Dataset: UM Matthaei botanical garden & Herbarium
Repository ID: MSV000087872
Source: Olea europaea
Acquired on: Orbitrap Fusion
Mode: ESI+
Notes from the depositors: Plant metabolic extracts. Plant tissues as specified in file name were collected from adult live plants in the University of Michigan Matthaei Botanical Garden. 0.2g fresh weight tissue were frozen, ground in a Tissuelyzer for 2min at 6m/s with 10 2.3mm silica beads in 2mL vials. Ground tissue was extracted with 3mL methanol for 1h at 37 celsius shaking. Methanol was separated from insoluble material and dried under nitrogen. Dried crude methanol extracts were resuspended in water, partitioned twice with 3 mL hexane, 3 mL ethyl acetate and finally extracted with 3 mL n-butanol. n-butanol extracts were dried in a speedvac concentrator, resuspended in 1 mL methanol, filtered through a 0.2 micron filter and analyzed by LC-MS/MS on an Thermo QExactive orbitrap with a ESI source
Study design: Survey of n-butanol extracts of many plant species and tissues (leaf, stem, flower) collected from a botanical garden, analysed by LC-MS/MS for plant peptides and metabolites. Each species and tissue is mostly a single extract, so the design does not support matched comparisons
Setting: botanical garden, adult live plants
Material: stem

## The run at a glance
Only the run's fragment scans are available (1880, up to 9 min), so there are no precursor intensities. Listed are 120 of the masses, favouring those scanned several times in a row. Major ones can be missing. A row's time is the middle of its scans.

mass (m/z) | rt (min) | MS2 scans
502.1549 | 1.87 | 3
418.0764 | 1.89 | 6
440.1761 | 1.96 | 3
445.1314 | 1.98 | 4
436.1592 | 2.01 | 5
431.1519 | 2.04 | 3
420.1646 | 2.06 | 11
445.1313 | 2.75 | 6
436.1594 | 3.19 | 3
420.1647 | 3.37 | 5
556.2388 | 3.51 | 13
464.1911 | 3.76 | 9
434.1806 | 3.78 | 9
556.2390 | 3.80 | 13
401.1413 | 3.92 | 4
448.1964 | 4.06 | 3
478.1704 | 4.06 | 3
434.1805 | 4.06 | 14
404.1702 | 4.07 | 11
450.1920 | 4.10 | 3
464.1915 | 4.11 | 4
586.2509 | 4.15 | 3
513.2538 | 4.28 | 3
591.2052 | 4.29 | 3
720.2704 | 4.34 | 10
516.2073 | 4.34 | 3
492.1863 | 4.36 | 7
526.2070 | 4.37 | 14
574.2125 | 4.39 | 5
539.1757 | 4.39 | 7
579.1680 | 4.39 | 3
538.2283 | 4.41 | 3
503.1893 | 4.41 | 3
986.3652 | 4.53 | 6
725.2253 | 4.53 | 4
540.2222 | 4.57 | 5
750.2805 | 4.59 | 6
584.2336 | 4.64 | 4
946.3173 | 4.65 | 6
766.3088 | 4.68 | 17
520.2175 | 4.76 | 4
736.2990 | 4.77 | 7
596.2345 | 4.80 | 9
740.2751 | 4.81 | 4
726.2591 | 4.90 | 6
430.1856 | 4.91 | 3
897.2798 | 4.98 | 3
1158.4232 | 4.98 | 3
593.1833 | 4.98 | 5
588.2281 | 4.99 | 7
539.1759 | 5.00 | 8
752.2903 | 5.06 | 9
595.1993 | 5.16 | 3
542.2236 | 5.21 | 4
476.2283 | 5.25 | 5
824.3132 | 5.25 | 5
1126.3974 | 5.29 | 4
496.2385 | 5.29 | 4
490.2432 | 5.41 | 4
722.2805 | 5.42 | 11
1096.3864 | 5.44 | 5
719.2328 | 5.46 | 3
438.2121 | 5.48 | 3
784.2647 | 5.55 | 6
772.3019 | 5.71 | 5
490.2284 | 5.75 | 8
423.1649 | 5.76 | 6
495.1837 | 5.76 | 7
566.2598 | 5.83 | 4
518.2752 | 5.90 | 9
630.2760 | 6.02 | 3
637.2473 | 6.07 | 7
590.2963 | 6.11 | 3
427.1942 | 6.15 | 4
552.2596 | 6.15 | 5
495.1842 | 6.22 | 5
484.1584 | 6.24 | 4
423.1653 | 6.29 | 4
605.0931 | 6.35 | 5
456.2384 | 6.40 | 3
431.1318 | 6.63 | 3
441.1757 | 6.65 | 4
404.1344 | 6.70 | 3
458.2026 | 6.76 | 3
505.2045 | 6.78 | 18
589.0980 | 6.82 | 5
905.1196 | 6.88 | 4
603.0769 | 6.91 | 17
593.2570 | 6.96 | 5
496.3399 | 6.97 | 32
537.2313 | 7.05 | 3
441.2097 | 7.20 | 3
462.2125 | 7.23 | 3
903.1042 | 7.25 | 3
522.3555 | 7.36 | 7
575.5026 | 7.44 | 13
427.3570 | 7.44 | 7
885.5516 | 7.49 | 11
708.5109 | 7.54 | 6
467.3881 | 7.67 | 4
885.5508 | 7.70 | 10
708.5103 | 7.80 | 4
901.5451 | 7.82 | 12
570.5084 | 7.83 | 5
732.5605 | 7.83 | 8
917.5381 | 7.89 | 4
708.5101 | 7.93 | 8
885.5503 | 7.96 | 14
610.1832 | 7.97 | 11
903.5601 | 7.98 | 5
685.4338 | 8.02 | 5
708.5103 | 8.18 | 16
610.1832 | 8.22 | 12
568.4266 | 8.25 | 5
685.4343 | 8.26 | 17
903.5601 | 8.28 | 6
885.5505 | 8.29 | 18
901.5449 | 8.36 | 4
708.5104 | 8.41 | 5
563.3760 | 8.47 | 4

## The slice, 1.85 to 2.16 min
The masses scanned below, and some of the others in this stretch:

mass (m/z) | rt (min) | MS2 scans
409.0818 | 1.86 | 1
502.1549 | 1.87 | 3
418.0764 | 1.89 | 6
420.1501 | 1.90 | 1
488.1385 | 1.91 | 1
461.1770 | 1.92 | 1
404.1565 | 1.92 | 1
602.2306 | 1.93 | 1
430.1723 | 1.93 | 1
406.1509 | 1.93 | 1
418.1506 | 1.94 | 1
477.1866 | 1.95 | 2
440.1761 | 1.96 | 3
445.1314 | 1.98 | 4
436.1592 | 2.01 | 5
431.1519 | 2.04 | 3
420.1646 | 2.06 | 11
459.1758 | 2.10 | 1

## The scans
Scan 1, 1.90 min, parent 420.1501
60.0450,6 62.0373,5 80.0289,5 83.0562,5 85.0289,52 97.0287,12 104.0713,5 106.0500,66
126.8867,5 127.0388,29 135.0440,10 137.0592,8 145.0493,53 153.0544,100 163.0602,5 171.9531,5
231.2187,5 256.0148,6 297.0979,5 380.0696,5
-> Best ion formula, uncertain: C17H26NO11+.
Assigned peaks: 163.0602 C6H11O5+ | 153.0544 C8H9O3+ | 145.0493 C6H9O4+ | 137.0592 C8H9O2+ | 135.0440 C8H7O2+ | 127.0388 C6H7O3+ | 97.0287 C5H5O2+ | 85.0289 C4H5O2+

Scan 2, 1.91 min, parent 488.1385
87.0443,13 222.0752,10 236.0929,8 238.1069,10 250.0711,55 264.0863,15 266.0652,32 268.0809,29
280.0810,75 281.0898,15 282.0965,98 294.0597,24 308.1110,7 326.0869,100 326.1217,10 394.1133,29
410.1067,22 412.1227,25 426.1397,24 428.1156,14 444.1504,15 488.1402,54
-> Mass differences fit C6H10O5 to 326.0869. Formula candidates: C20H26NO13+ 0.84. Assuming C20H26NO13+: fragments: 444.1504 C19H26NO11+, 426.1397 C19H24NO10+, 412.1227 C18H22NO10+, 410.1067 C18H20NO10+, 394.1133 C18H20NO9+, 326.1217 C15H20NO7+, 326.0869 C14H16NO8+, 294.0597 C13H12NO7+, 282.0965 C13H16NO6+, 280.0810 C13H14NO6+, 268.0809 C12H14NO6+, 266.0652 C12H12NO6+, 264.0863 C13H14NO5+, 250.0711 C12H12NO5+, 238.1069 C12H16NO4+, 222.0752 C11H12NO4+, 87.0443 C4H7O2+.

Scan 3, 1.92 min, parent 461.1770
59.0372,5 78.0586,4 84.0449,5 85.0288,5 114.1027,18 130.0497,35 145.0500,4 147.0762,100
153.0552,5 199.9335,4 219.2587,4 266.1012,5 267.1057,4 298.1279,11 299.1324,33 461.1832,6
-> Small ions: 147.0762 C5H11N2O3+, 130.0497 C5H8NO3+, 114.1027 C5H12N3+.

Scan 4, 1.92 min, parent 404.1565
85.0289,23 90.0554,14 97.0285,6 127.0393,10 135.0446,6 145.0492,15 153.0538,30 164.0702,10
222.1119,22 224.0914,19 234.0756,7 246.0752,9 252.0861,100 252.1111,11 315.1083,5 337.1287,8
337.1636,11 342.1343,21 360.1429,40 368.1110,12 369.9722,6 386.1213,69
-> Small ions: 127.0393 C6H7O3+, 97.0285 C5H5O2+, 90.0554 C3H8NO2+, 85.0289 C4H5O2+.

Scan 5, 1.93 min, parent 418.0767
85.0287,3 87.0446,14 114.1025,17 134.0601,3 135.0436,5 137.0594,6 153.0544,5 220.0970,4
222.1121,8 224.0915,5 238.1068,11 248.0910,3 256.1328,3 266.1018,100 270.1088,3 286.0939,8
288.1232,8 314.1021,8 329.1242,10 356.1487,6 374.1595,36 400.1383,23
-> Probably not a sample metabolite as such: iron adduct ion, FeC12H26O12+. A better scan would help confirm this.

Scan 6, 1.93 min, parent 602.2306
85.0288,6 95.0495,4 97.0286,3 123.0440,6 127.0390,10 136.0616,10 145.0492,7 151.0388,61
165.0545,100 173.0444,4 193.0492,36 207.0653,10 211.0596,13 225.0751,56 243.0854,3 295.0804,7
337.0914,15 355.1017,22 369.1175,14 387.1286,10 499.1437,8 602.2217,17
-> Small ions: 136.0616 C5H6N5+, 127.0390 C6H7O3+, 123.0440 C7H7O2+, 85.0288 C4H5O2+. Formula candidates: C24H36N5O13+ 0.20.

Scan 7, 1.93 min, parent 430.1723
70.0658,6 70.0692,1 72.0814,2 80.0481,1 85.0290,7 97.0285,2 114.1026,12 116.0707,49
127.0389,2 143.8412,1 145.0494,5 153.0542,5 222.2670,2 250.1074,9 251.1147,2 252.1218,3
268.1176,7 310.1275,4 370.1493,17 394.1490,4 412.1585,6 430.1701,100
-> Formula candidates: C20H24N5O6+ 0.51. Top candidate: [M+H]+ of C20H23N5O6. Assuming C20H24N5O6+: assigned product ions: 394.1490 C20H20N5O4+, 370.1493 C18H20N5O4+, 310.1275 C15H20NO6+, 268.1176 C13H18NO5+, 252.1218 C13H18NO4+, 153.0542 C8H9O3+, 145.0494 C6H9O4+, 127.0389 C6H7O3+, 116.0707 C5H10NO2+, 114.1026 C5H12N3+, 85.0290 C4H5O2+, 70.0658 C4H8N+.

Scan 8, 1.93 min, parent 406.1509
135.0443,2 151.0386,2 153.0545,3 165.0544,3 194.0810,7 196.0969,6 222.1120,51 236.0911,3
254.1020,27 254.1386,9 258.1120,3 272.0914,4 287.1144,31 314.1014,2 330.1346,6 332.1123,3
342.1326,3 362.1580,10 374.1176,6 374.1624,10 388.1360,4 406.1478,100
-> Small ions: 153.0545 C8H9O3+. Formula candidates: C20H24NO8+ 0.15.

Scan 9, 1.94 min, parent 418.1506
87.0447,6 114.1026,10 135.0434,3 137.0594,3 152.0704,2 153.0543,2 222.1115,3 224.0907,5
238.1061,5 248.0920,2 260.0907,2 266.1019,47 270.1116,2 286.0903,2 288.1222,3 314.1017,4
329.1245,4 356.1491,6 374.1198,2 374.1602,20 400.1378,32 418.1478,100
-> Ion C21H24NO8+, likely [M+H]+ of C21H23NO8; structure open. Likely class: Flavonoids. A better scan would help confirm this.
Assigned peaks: 418.1478 C21H24NO8+ (precursor) | 400.1378 C21H22NO7+ | 374.1602 C20H24NO6+ | 356.1491 C20H22NO5+ | 314.1017 C17H16NO5+ | 288.1222 C16H18NO4+ | 270.1116 C16H16NO3+ | 266.1019 C13H16NO5+ | 238.1061 C12H16NO4+ | 224.0907 C11H14NO4+ | 222.1115 C12H16NO3+ | 153.0543 C8H9O3+ | 152.0704 C8H10NO2+ | 137.0594 C8H9O2+ | 135.0434 C8H7O2+ | 87.0447 C4H7O2+

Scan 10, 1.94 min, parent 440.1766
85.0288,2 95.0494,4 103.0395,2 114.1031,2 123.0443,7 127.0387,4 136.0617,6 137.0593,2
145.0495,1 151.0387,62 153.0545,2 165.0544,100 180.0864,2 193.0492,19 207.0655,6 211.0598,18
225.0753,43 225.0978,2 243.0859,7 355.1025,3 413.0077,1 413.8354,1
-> Ion C17H30NO12+, likely [M+NH4]+ of C17H26O12; structure open. Likely class: Prenol lipids.
Assigned peaks: 243.0859 C11H15O6+ | 225.0753 C11H13O5+ | 211.0598 C10H11O5+ | 207.0655 C11H11O4+ | 193.0492 C10H9O4+ | 165.0544 C9H9O3+ | 151.0387 C8H7O3+ | 123.0443 C7H7O2+ | 95.0494 C6H7O+
Possible structures for C17H26O12 [M+NH4]+ (probability): Lamiide, COC(=O)C1=COC(OC2OC(CO)C(O)C(O)C2O)C2C1(O)CC(O)C2(C)O (0.14) | COC(=O)C1=COC(OC2OC(CO)C(O)C(O)C2O)C(C(C)O)C1CC(=O)O (in silico) (0.07) | something else (0.79)

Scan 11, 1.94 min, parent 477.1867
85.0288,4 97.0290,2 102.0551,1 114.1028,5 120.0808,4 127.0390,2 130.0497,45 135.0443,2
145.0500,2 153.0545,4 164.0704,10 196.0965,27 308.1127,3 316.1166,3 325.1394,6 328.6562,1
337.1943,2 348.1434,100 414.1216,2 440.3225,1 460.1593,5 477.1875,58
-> Mass differences fit C5H7NO3 to 348.1434. Small ions: 130.0497 C5H8NO3+.

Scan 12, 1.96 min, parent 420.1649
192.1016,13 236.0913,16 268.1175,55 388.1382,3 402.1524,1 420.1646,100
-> Best ion formula, uncertain: C21H26NO8+.
Assigned peaks: 420.1646 C21H26NO8+ (precursor) | 388.1382 C20H22NO7+ | 268.1175 C13H18NO5+ | 236.0913 C12H14NO4+ | 192.1016 C11H14NO2+

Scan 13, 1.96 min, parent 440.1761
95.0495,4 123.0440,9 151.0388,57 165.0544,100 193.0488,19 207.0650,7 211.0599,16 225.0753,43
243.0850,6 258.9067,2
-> Ion C17H30NO12+, likely [M+NH4]+ of C17H26O12; structure open. Likely class: Prenol lipids.
Assigned peaks: 243.0850 C11H15O6+ | 225.0753 C11H13O5+ | 211.0599 C10H11O5+ | 207.0650 C11H11O4+ | 193.0488 C10H9O4+ | 165.0544 C9H9O3+ | 151.0388 C8H7O3+ | 123.0440 C7H7O2+ | 95.0495 C6H7O+
Possible structures for C17H26O12 [M+NH4]+ (probability): Lamiide, COC(=O)C1=COC(OC2OC(CO)C(O)C(O)C2O)C2C1(O)CC(O)C2(C)O (0.14) | COC(=O)C1=COC(OC2OC(CO)C(O)C(O)C2O)C(C(C)O)C1CC(=O)O (in silico) (0.07) | something else (0.79)

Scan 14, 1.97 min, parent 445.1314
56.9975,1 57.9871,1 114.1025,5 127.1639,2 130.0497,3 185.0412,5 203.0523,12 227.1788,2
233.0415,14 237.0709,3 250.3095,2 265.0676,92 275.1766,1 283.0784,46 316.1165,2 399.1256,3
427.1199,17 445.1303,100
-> Appears at about the same time as scan 10, and together they fit one molecule, C17H26O12, as [M+NH4]+ there and [M+Na]+ here. That would make the ion C17H26NaO12+.
Assigned peaks: 445.1303 C17H26NaO12+ (precursor) | 427.1199 C17H24NaO11+ | 283.0784 C11H16NaO7+ | 265.0676 C11H14NaO6+ | 233.0415 C10H10NaO5+ | 203.0523 C6H12NaO6+ | 185.0412 C6H10NaO5+
Possible structures for C17H26O12 [M+Na]+ (probability): COC(=O)C1=COC(OC2OC(CO)C(O)C(O)C2O)C2C(C)(O)CC(O)C12O (0.06) | Lamiide, COC(=O)C1=COC(OC2OC(CO)C(O)C(O)C2O)C2C1(O)CC(O)C2(C)O (0.05) | COC(=O)C1=COC(OC2OC(CO)C(O)C(O)C2O)C2C(C)C(O)C(O)C12O (0.04) | something else (0.85)

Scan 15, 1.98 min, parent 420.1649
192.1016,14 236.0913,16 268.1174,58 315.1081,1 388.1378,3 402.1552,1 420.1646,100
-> Best ion formula, uncertain: C21H26NO8+.
Assigned peaks: 420.1646 C21H26NO8+ (precursor) | 388.1378 C20H22NO7+ | 268.1174 C13H18NO5+ | 236.0913 C12H14NO4+ | 192.1016 C11H14NO2+

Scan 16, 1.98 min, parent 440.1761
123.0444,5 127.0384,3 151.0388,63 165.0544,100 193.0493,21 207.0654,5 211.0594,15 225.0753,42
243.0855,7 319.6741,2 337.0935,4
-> Ion C17H30NO12+, likely [M+NH4]+ of C17H26O12; structure open. Likely class: Prenol lipids.
Assigned peaks: 243.0855 C11H15O6+ | 225.0753 C11H13O5+ | 211.0594 C10H11O5+ | 207.0654 C11H11O4+ | 193.0493 C10H9O4+ | 165.0544 C9H9O3+ | 151.0388 C8H7O3+ | 123.0444 C7H7O2+
Possible structures for C17H26O12 [M+NH4]+ (probability): Lamiide, COC(=O)C1=COC(OC2OC(CO)C(O)C(O)C2O)C2C1(O)CC(O)C2(C)O (0.14) | COC(=O)C1=COC(OC2OC(CO)C(O)C(O)C2O)C(C(C)O)C1CC(=O)O (in silico) (0.07) | something else (0.79)

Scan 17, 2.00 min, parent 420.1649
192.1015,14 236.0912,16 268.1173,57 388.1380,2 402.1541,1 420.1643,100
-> Best ion formula, uncertain: C21H26NO8+.
Assigned peaks: 420.1643 C21H26NO8+ (precursor) | 388.1380 C20H22NO7+ | 268.1173 C13H18NO5+ | 236.0912 C12H14NO4+ | 192.1015 C11H14NO2+

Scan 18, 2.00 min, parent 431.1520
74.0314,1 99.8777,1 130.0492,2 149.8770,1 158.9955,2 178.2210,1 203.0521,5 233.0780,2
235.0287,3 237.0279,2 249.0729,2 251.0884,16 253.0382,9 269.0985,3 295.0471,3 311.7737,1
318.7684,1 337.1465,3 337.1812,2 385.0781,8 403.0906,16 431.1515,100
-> Ion C17H28NaO11+, likely [M+Na]+ of C17H28O11; structure open.

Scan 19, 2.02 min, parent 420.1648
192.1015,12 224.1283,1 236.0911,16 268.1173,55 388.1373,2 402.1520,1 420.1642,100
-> Best ion formula, uncertain: C21H26NO8+.
Assigned peaks: 420.1642 C21H26NO8+ (precursor) | 388.1373 C20H22NO7+ | 268.1173 C13H18NO5+ | 236.0911 C12H14NO4+ | 192.1015 C11H14NO2+

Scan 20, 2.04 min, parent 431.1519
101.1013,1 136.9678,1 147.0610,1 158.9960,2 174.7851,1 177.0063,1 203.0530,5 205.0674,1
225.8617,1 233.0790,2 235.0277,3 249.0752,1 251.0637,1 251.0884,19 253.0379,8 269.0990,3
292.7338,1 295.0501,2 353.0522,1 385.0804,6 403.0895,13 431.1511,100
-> Ion C17H28NaO11+, likely [M+Na]+ of C17H28O11; structure open. Likely class: Prenol lipids.
Assigned peaks: 431.1511 C17H28NaO11+ (precursor) | 269.0990 C11H18NaO6+ | 251.0884 C11H16NaO5+ | 233.0790 C11H14NaO4+ | 205.0674 C6H14NaO6+ | 203.0530 C6H12NaO6+

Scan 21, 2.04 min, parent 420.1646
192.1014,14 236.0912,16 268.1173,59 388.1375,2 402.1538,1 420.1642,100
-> Best ion formula, uncertain: C21H26NO8+.
Assigned peaks: 420.1642 C21H26NO8+ (precursor) | 268.1173 C13H18NO5+ | 236.0912 C12H14NO4+ | 192.1014 C11H14NO2+

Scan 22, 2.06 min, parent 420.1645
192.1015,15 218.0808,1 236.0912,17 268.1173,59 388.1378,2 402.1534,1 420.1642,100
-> Best ion formula, uncertain: C21H26NO8+.
Assigned peaks: 420.1642 C21H26NO8+ (precursor) | 268.1173 C13H18NO5+ | 236.0912 C12H14NO4+ | 192.1015 C11H14NO2+

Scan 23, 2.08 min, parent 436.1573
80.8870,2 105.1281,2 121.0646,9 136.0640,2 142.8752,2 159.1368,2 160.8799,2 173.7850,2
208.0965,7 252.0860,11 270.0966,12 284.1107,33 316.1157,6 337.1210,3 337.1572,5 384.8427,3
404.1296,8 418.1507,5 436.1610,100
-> Small ions: 121.0646 C8H9O+. Formula candidates: C17H30N3O6S2+ 0.10.

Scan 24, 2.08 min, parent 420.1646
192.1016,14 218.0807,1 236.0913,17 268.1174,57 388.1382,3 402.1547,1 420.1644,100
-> Best ion formula, uncertain: C21H26NO8+.
Assigned peaks: 420.1644 C21H26NO8+ (precursor) | 388.1382 C20H22NO7+ | 268.1174 C13H18NO5+ | 236.0913 C12H14NO4+ | 192.1016 C11H14NO2+

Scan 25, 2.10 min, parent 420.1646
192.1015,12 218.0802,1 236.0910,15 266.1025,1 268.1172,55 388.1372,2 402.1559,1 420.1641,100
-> Best ion formula, uncertain: C21H26NO8+.
Assigned peaks: 420.1641 C21H26NO8+ (precursor) | 388.1372 C20H22NO7+ | 268.1172 C13H18NO5+ | 236.0910 C12H14NO4+ | 192.1015 C11H14NO2+

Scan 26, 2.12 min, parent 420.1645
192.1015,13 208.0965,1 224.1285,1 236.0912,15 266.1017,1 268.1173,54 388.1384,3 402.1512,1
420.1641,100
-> Best ion formula, uncertain: C21H26NO8+.
Assigned peaks: 420.1641 C21H26NO8+ (precursor) | 388.1384 C20H22NO7+ | 268.1173 C13H18NO5+ | 236.0912 C12H14NO4+ | 192.1015 C11H14NO2+

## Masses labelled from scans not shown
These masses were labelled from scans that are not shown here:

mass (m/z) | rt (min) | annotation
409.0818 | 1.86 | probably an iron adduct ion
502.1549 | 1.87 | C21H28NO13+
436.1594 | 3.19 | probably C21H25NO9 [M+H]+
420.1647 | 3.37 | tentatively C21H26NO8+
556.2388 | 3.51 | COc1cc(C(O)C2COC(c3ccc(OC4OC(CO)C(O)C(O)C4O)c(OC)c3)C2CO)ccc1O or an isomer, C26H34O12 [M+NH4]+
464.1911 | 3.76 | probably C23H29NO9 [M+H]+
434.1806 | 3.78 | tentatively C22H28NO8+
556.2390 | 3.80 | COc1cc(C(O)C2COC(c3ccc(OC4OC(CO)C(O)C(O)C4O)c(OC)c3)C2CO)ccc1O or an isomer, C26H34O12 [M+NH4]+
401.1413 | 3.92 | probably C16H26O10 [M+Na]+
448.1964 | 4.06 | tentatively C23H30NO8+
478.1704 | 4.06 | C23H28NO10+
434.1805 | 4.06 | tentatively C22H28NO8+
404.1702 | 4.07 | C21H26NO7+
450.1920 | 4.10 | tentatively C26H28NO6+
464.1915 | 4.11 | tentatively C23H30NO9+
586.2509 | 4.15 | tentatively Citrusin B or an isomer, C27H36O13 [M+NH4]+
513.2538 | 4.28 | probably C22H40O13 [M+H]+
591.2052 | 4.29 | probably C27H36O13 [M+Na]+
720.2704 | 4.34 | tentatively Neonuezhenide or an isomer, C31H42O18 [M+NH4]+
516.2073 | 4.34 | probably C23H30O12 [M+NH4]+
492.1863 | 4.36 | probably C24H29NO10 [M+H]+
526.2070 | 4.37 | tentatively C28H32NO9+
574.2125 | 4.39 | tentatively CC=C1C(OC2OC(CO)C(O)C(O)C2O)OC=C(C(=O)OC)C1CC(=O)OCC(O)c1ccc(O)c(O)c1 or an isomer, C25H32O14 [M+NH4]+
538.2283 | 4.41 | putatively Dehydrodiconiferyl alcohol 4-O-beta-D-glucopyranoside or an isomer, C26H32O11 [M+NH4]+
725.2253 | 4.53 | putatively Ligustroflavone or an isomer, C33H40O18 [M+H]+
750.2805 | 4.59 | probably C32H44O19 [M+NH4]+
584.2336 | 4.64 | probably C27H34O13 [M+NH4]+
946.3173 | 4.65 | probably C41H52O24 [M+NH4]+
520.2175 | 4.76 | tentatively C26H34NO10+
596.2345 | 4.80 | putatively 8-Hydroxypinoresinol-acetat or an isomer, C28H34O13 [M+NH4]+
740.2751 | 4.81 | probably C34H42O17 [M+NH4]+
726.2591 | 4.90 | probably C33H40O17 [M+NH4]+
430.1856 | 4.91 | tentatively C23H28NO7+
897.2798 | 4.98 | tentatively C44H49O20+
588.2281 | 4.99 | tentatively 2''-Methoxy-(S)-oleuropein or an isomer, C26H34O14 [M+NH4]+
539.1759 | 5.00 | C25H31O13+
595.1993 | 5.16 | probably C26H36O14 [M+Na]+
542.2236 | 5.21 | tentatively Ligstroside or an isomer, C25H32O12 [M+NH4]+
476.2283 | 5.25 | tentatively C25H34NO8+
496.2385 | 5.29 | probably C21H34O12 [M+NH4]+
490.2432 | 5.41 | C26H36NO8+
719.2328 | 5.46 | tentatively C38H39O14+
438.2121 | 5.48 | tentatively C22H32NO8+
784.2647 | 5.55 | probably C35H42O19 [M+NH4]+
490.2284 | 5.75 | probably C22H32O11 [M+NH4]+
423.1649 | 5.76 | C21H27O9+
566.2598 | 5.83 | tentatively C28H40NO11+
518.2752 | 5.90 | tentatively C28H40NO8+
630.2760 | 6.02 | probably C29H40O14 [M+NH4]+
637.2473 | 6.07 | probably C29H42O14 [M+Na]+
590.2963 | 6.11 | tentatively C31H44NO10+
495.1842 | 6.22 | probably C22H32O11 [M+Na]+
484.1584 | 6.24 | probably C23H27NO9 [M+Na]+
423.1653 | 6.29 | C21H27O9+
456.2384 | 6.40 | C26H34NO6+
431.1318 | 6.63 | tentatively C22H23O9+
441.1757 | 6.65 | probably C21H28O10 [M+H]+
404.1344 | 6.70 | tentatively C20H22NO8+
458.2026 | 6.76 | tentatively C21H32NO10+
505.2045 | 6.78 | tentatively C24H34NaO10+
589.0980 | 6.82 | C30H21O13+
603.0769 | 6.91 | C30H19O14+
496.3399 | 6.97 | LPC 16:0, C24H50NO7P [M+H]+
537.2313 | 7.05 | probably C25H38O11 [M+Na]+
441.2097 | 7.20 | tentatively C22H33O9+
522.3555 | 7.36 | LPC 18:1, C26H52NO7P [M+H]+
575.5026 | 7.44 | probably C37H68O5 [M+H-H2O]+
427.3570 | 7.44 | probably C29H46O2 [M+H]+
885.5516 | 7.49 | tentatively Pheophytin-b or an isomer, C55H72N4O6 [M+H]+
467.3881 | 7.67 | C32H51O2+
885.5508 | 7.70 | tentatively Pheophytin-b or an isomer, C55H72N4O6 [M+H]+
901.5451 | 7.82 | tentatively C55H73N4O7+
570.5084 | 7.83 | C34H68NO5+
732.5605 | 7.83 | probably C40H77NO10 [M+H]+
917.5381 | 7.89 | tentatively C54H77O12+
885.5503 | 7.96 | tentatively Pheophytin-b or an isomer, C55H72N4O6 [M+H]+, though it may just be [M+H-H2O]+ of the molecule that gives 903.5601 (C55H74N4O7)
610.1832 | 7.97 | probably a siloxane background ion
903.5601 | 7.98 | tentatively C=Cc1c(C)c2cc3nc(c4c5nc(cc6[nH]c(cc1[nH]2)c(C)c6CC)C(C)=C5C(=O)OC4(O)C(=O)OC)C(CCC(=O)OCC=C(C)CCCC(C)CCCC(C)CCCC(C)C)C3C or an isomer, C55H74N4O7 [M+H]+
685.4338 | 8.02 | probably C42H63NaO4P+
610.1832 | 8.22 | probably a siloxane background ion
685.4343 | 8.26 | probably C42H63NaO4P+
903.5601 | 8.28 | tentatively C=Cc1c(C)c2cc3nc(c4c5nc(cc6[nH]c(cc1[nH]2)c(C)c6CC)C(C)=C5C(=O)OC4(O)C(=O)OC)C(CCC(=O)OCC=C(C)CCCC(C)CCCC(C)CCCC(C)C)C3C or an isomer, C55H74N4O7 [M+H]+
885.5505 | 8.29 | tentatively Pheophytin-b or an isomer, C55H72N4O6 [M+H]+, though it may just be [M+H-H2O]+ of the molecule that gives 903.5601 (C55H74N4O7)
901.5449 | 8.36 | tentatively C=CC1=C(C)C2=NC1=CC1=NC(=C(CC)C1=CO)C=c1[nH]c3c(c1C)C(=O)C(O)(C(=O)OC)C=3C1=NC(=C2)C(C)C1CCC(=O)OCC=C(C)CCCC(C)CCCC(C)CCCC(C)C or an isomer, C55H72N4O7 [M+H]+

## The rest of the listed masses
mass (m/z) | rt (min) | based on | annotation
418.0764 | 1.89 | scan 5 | probably an iron adduct ion
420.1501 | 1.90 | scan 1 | tentatively C17H26NO11+
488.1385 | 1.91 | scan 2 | unknown
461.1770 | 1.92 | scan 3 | unknown
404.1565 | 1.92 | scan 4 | unknown
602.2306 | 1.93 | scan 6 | unknown
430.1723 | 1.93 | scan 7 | unknown
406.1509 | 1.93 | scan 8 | unknown
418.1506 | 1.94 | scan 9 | probably C21H23NO8 [M+H]+
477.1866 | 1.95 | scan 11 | unknown
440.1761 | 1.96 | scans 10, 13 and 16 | probably C17H26O12 [M+NH4]+
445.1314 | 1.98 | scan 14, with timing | probably [M+Na]+ of the molecule that gives 440.1761 (C17H26O12)
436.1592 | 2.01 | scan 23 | unknown
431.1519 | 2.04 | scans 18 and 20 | probably C17H28O11 [M+Na]+
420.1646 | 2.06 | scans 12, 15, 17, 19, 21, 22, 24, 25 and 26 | tentatively C21H26NO8+
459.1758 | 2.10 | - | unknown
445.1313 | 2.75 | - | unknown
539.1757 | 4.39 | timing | probably [M+H-H2O]+ of the molecule that gives 574.2125 (C25H32O14)
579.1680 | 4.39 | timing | probably [M+Na]+ of the molecule that gives 574.2125 (C25H32O14)
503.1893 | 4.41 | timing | probably [M+H-H2O]+ of the molecule that gives 538.2283 (C26H32O11)
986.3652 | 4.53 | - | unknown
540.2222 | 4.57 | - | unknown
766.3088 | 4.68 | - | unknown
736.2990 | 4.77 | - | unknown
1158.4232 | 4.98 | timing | probably [2M+NH4]+ of the molecule that gives 588.2281 (tentatively 2''-Methoxy-(S)-oleuropein or an isomer)
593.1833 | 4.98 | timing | probably [M+Na]+ of the molecule that gives 588.2281 (tentatively 2''-Methoxy-(S)-oleuropein or an isomer)
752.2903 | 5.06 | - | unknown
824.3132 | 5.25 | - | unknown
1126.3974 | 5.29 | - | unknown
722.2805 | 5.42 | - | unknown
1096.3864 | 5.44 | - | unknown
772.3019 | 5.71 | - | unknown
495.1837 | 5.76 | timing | probably [M+Na]+ of the molecule that gives 490.2284 (C22H32O11)
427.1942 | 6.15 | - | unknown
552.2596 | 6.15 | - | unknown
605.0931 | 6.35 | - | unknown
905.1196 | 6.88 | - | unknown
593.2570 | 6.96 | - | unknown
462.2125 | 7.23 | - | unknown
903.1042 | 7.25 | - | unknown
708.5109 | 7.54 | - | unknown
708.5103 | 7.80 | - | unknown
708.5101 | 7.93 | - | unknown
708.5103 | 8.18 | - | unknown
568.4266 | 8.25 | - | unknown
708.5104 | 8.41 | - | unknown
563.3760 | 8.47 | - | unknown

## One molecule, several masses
- At 1.96 min, 2 masses probably come from one molecule, C17H26O12: 440.1761 [M+NH4]+ and 445.1314 [M+Na]+.
- At 4.39 min, 3 masses probably come from one molecule, tentatively CC=C1C(OC2OC(CO)C(O)C(O)C2O)OC=C(C(=O)OC)C1CC(=O)OCC(O)c1ccc(O)c(O)c1 or an isomer (C25H32O14): 574.2125 [M+NH4]+, 579.1680 [M+Na]+ and 539.1757 [M+H-H2O]+.
- At 4.41 min, 2 masses probably come from one molecule, putatively Dehydrodiconiferyl alcohol 4-O-beta-D-glucopyranoside or an isomer (C26H32O11): 538.2283 [M+NH4]+ and 503.1893 [M+H-H2O]+.
- At 4.99 min, 3 masses probably come from one molecule, tentatively 2''-Methoxy-(S)-oleuropein or an isomer (C26H34O14): 588.2281 [M+NH4]+, 593.1833 [M+Na]+ and 1158.4232 [2M+NH4]+.
- At 5.75 min, 2 masses probably come from one molecule, C22H32O11: 490.2284 [M+NH4]+ and 495.1837 [M+Na]+.